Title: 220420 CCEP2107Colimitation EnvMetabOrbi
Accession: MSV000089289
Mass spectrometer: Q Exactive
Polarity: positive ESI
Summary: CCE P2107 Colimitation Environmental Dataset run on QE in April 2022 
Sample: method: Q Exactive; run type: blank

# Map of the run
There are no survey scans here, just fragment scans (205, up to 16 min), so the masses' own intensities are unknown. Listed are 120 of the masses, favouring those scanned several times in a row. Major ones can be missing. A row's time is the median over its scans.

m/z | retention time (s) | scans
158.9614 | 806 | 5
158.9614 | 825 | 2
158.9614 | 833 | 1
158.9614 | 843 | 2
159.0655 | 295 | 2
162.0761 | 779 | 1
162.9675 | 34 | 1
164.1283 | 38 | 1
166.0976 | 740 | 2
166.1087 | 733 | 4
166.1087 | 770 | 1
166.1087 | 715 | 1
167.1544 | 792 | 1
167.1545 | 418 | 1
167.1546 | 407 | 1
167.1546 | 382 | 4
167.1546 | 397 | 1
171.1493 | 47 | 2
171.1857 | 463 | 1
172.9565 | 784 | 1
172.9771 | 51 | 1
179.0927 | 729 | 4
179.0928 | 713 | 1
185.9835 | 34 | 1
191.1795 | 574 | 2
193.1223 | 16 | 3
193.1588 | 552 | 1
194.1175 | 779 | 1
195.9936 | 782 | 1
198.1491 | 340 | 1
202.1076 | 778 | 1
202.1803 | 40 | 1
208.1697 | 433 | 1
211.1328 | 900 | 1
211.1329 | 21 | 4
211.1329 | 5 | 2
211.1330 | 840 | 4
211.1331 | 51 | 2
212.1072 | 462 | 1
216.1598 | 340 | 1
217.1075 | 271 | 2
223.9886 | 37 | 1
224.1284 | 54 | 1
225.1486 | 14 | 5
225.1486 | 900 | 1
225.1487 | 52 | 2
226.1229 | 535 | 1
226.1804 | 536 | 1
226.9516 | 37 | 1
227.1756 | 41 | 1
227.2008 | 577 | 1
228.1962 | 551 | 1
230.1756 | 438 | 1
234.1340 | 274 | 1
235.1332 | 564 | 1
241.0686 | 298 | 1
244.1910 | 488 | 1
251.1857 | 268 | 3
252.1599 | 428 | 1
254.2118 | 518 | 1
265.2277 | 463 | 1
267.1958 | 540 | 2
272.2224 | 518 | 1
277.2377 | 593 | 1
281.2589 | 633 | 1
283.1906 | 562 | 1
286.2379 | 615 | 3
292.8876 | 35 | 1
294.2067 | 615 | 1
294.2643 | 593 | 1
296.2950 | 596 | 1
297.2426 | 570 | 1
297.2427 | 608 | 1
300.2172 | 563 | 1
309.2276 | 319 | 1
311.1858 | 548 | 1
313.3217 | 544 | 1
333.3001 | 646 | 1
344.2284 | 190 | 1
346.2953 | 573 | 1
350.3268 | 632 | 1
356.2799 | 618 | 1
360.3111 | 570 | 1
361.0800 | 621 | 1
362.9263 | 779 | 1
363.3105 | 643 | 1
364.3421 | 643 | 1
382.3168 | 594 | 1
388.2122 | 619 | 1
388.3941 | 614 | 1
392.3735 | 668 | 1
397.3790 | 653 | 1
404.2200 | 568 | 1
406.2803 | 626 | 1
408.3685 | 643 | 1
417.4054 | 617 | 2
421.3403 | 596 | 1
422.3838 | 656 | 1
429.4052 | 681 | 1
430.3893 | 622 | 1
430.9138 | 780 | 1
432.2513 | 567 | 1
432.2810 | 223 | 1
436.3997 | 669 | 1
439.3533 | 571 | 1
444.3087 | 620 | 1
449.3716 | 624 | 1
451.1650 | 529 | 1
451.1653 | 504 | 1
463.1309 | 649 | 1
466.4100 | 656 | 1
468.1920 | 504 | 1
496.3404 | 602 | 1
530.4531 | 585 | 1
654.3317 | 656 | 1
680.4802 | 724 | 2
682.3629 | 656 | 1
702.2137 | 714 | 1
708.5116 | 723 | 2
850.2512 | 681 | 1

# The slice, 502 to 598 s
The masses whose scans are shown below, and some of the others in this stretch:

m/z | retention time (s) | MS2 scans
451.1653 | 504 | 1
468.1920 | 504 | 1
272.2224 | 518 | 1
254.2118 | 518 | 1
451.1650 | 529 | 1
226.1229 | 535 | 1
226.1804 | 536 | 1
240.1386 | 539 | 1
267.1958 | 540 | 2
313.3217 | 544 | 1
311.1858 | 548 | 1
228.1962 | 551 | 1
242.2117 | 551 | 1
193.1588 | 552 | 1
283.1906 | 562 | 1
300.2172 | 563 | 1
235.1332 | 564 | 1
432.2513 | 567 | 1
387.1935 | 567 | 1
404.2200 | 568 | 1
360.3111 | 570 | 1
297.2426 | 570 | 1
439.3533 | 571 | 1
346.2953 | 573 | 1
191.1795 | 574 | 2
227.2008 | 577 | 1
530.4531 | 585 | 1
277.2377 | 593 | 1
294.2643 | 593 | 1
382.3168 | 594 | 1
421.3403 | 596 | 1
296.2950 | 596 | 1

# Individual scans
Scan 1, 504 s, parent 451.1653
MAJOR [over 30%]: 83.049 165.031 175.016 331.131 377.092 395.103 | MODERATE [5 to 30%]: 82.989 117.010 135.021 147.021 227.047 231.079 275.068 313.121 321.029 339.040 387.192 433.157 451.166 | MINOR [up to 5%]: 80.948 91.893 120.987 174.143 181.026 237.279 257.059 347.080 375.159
Neutral losses: C4H8 to 395.103. Fragments with one fitting formula: 83.049 C5H7O+.

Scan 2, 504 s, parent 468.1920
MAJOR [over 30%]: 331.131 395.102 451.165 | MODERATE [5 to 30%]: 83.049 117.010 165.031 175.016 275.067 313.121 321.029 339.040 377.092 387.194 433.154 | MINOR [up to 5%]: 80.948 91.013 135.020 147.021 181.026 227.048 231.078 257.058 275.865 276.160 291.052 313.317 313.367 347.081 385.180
Neutral losses: NH3 to 451.165, H2O + NH3 to 433.154. Fragments with one fitting formula: 83.049 C5H7O+.

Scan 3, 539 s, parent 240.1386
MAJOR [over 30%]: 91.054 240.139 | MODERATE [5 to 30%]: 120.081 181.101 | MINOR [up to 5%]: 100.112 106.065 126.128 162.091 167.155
[M+H]+ of C16H17NO; best candidate, uncertain: N,N-dibenzylacetamide, CC(=O)N(Cc1ccccc1)Cc1ccccc1. (p = 0.59).
Ranked candidates for C16H17NO [M+H]+: N,N-dibenzylacetamide, CC(=O)N(Cc1ccccc1)Cc1ccccc1 0.59; other 0.41
Fragment ions: 91.054 C7H7+ (C9H11NO lost); 120.081 C8H10N+ (C8H8O lost); 181.101 C14H13+ (C2H5NO lost); 240.139 C16H18NO+ (precursor)

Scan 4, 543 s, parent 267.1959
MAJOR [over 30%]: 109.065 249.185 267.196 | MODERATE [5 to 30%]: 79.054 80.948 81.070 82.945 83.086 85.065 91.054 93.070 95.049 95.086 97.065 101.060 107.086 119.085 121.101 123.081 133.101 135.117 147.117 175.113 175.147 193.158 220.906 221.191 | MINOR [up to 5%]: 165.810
Composition C16H27O3+; not identified further. (p = 0.99).
Fragment ions: 79.054 C6H7+ (C10H20O3 lost); 81.070 C6H9+ (C10H18O3 lost); 83.086 C6H11+ (C10H16O3 lost); 85.065 C5H9O+ (C11H18O2 lost); 91.054 C7H7+ (C9H20O3 lost); 93.070 C7H9+ (C9H18O3 lost); 95.049 C6H7O+ (C10H20O2 lost); 95.086 C7H11+ (C9H16O3 lost); 97.065 C6H9O+ (C10H18O2 lost); 101.060 C5H9O2+ (C11H18O lost); 107.086 C8H11+ (C8H16O3 lost); 109.065 C7H9O+ (C9H18O2 lost); 119.085 C9H11+ (C7H16O3 lost); 121.101 C9H13+ (C7H14O3 lost); 123.081 C8H11O+ (C8H16O2 lost); 133.101 C10H13+ (C6H14O3 lost); 135.117 C10H15+ (C6H12O3 lost); 147.117 C11H15+ (C5H12O3 lost); 175.147 C13H19+ (C3H8O3 lost); 193.158 C13H21O+ (C3H6O2 lost); 221.191 C15H25O+ (CH2O2 lost); 249.185 C16H25O2+ (H2O lost); 267.196 C16H27O3+ (precursor)

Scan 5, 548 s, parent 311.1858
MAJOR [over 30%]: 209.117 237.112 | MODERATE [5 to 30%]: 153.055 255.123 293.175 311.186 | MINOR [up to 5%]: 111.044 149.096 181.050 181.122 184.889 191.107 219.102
Likely formula C17H26O5 ([M+H]+, ion C17H27O5+). (p = 0.83).
Fragment ions: 111.044 C6H7O2+; 153.055 C8H9O3+ (C9H18O2 lost); 181.050 C9H9O4+ (C8H18O lost); 209.117 C12H17O3+ (C5H10O2 lost); 237.112 C13H17O4+ (C4H10O lost); 255.123 C13H19O5+ (C4H8 lost); 293.175 C17H25O4+ (H2O lost); 311.186 C17H27O5+ (precursor)

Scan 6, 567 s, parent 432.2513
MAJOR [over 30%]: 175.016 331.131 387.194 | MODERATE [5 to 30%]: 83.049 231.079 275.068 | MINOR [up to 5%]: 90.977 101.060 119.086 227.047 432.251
Neutral losses: C2H7N to 387.194. Formula candidates: C21H39NO6P+, score 0.62. If right, neutral C21H38NO6P, [M+H]+. If C21H39NO6P+: fragment formulas: 387.194 C19H32O6P+, 331.131 C15H24O6P+, 275.068 C11H16O6P+, 231.079 C10H16O4P+, 175.016 C6H8O4P+, 83.049 C5H7O+.

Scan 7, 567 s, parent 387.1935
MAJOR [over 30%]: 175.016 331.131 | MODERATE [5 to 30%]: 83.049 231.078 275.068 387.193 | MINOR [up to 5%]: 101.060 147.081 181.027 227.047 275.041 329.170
Neutral losses: C4H8 to 331.131. Formula candidates: C19H32O6P+, score 0.62; C24H28NaO3+, score 0.11. If C19H32O6P+: assigned product ions: 331.131 C15H24O6P+, 275.068 C11H16O6P+, 231.078 C10H16O4P+, 175.016 C6H8O4P+, 83.049 C5H7O+.

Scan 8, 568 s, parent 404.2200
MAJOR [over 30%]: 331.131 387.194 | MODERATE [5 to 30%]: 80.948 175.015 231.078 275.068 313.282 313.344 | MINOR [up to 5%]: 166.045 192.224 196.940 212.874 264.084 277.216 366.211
Reads as metal adduct ion. (p = 0.57)

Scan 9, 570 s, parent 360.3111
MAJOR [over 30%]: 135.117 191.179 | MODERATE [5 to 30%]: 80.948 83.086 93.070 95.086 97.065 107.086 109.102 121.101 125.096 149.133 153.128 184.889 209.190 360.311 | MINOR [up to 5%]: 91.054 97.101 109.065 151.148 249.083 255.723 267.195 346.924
Best ion formula, uncertain: C20H42NO4+. (p = 0.58).
Ranked candidates for C20H38O4 [M+NH4]+: 3-hexanoyloxytetradecanoic acid, CCCCCCCCCCCC(CC(=O)O)OC(=O)CCCCC 0.06; 8-hexanoyloxytetradecanoic acid, CCCCCCC(CCCCCCC(=O)O)OC(=O)CCCCC 0.04; other 0.90
Fragment ions: 83.086 C6H11+; 93.070 C7H9+; 95.086 C7H11+; 97.065 C6H9O+; 97.101 C7H13+; 107.086 C8H11+; 109.102 C8H13+; 121.101 C9H13+; 125.096 C8H13O+; 135.117 C10H15+; 149.133 C11H17+; 151.148 C11H19+; 153.128 C10H17O+; 191.179 C14H23+; 360.311 C20H42NO4+ (precursor)

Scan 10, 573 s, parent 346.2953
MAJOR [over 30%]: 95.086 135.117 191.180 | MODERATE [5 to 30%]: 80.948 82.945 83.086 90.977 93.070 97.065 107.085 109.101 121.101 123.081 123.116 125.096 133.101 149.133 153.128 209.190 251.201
Likely formula C19H36O4 ([M+NH4]+, ion C19H40NO4+). (p = 0.72).
Fragment ions: 83.086 C6H11+; 93.070 C7H9+; 95.086 C7H11+; 97.065 C6H9O+; 107.085 C8H11+; 109.101 C8H13+; 121.101 C9H13+; 123.081 C8H11O+; 123.116 C9H15+; 125.096 C8H13O+; 133.101 C10H13+; 135.117 C10H15+; 149.133 C11H17+; 153.128 C10H17O+; 251.201 C16H27O2+

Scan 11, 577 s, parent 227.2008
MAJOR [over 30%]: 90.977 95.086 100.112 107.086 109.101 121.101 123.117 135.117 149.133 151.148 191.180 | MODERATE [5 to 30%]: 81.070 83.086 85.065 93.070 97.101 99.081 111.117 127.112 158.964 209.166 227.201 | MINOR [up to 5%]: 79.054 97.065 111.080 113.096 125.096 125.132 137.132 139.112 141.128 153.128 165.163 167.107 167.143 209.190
Likely formula C14H26O2 ([M+H]+, ion C14H27O2+). (p = 0.96).
Fragment ions: 81.070 C6H9+ (C8H18O2 lost); 83.086 C6H11+ (C8H16O2 lost); 85.065 C5H9O+ (C9H18O lost); 93.070 C7H9+; 95.086 C7H11+ (C7H16O2 lost); 97.101 C7H13+ (C7H14O2 lost); 99.081 C6H11O+ (C8H16O lost); 107.086 C8H11+; 109.101 C8H13+ (C6H14O2 lost); 111.117 C8H15+ (C6H12O2 lost); 113.096 C7H13O+ (C7H14O lost); 121.101 C9H13+; 123.117 C9H15+ (C5H12O2 lost); 125.096 C8H13O+ (C6H14O lost); 127.112 C8H15O+ (C6H12O lost); 139.112 C9H15O+ (C5H12O lost); 149.133 C11H17+; 151.148 C11H19+ (C3H8O2 lost); 153.128 C10H17O+ (C4H10O lost); 191.180 C14H23+ (2 H2O lost); 227.201 C14H27O2+ (precursor)

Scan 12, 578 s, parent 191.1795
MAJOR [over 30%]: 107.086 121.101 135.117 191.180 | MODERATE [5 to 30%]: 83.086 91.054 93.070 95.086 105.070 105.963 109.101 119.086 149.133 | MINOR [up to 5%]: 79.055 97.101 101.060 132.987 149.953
Appears at about the same time as scan 11, and together they fit one molecule, C14H26O2, as [M+H]+ there and [M+H-2H2O]+ here. The ion is then C14H23+.
Fragment ions: 83.086 C6H11+ (C8H12 lost); 91.054 C7H7+ (C7H16 lost); 93.070 C7H9+ (C7H14 lost); 95.086 C7H11+ (C7H12 lost); 105.070 C8H9+ (C6H14 lost); 107.086 C8H11+ (C6H12 lost); 109.101 C8H13+ (C6H10 lost); 119.086 C9H11+ (C5H12 lost); 121.101 C9H13+ (C5H10 lost); 135.117 C10H15+ (C4H8 lost); 149.133 C11H17+ (C3H6 lost); 191.180 C14H23+ (precursor)

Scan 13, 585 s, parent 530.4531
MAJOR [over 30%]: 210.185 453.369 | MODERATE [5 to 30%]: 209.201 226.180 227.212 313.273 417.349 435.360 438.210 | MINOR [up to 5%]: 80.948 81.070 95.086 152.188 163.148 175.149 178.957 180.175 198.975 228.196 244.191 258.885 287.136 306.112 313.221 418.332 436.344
Formula candidates: C29H60N3O5+, score 0.13.

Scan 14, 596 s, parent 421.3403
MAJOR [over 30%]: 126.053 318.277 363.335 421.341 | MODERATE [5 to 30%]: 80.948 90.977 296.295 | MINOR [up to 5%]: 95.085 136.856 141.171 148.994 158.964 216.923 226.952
Likely pendecamaine, CCCCCCCCCCCCCCCC(=O)NCCC[N+](C)(C)CC(=O)[O-] or a close isomer (C23H46N2O3, [M+Na]+). (p = 0.77).
Fragment ions: 126.053 C4H9NNaO2+; 296.295 C19H38NO+ (C4H8NNaO2 lost); 318.277 C19H37NNaO+ (C4H9NO2 lost); 363.335 C21H44N2NaO+ (C2H2O2 lost); 421.341 C23H46N2NaO3+ (precursor)

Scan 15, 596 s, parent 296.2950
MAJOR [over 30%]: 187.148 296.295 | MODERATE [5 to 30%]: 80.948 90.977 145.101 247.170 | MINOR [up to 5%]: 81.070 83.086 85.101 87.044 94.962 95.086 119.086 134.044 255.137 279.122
Best ion formula, uncertain: C19H38NO+. This spectrum alone may not be enough to confirm it.

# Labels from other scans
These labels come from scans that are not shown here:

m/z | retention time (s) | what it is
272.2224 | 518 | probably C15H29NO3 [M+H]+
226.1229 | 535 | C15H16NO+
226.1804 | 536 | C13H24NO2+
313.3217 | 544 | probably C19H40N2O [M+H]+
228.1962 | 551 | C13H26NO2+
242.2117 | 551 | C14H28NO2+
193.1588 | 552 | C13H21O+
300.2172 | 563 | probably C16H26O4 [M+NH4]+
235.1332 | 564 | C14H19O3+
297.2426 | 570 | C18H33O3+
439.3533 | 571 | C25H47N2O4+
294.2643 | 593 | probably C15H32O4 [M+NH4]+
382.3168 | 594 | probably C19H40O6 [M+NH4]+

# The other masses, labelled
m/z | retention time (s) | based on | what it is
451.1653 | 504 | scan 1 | not assigned
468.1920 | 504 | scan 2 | not assigned
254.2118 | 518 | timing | probably [M+H-H2O]+ of the molecule that gives 272.2224 (C15H29NO3)
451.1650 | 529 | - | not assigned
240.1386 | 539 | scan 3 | tentatively N,N-dibenzylacetamide, C16H17NO [M+H]+
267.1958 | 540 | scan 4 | C16H27O3+
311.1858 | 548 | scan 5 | probably C17H26O5 [M+H]+
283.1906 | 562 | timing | probably [M+H]+ of the molecule that gives 300.2172 (C16H26O4)
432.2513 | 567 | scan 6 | not assigned
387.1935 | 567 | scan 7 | not assigned
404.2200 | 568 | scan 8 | probably a metal adduct ion
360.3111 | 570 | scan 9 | tentatively C20H42NO4+
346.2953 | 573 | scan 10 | probably C19H36O4 [M+NH4]+
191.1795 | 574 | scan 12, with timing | probably [M+H-2H2O]+ of the molecule that gives 227.2008 (C14H26O2)
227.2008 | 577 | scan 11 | probably C14H26O2 [M+H]+
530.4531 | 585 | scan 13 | not assigned
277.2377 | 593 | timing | probably [M+H]+ of the molecule that gives 294.2643 (C15H32O4)
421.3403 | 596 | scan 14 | likely pendecamaine or an isomer, C23H46N2O3 [M+Na]+, usually a lab contaminant
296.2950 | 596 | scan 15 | tentatively C19H38NO+

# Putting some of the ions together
- At 518 s, 2 masses probably come from one molecule, C15H29NO3: 272.2224 [M+H]+ and 254.2118 [M+H-H2O]+.
- At 563 s, 2 masses probably come from one molecule, C16H26O4: 300.2172 [M+NH4]+ and 283.1906 [M+H]+.
- At 577 s, 2 masses probably come from one molecule, C14H26O2: 227.2008 [M+H]+ and 191.1795 [M+H-2H2O]+.
- At 593 s, 2 masses probably come from one molecule, C15H32O4: 294.2643 [M+NH4]+ and 277.2377 [M+H]+.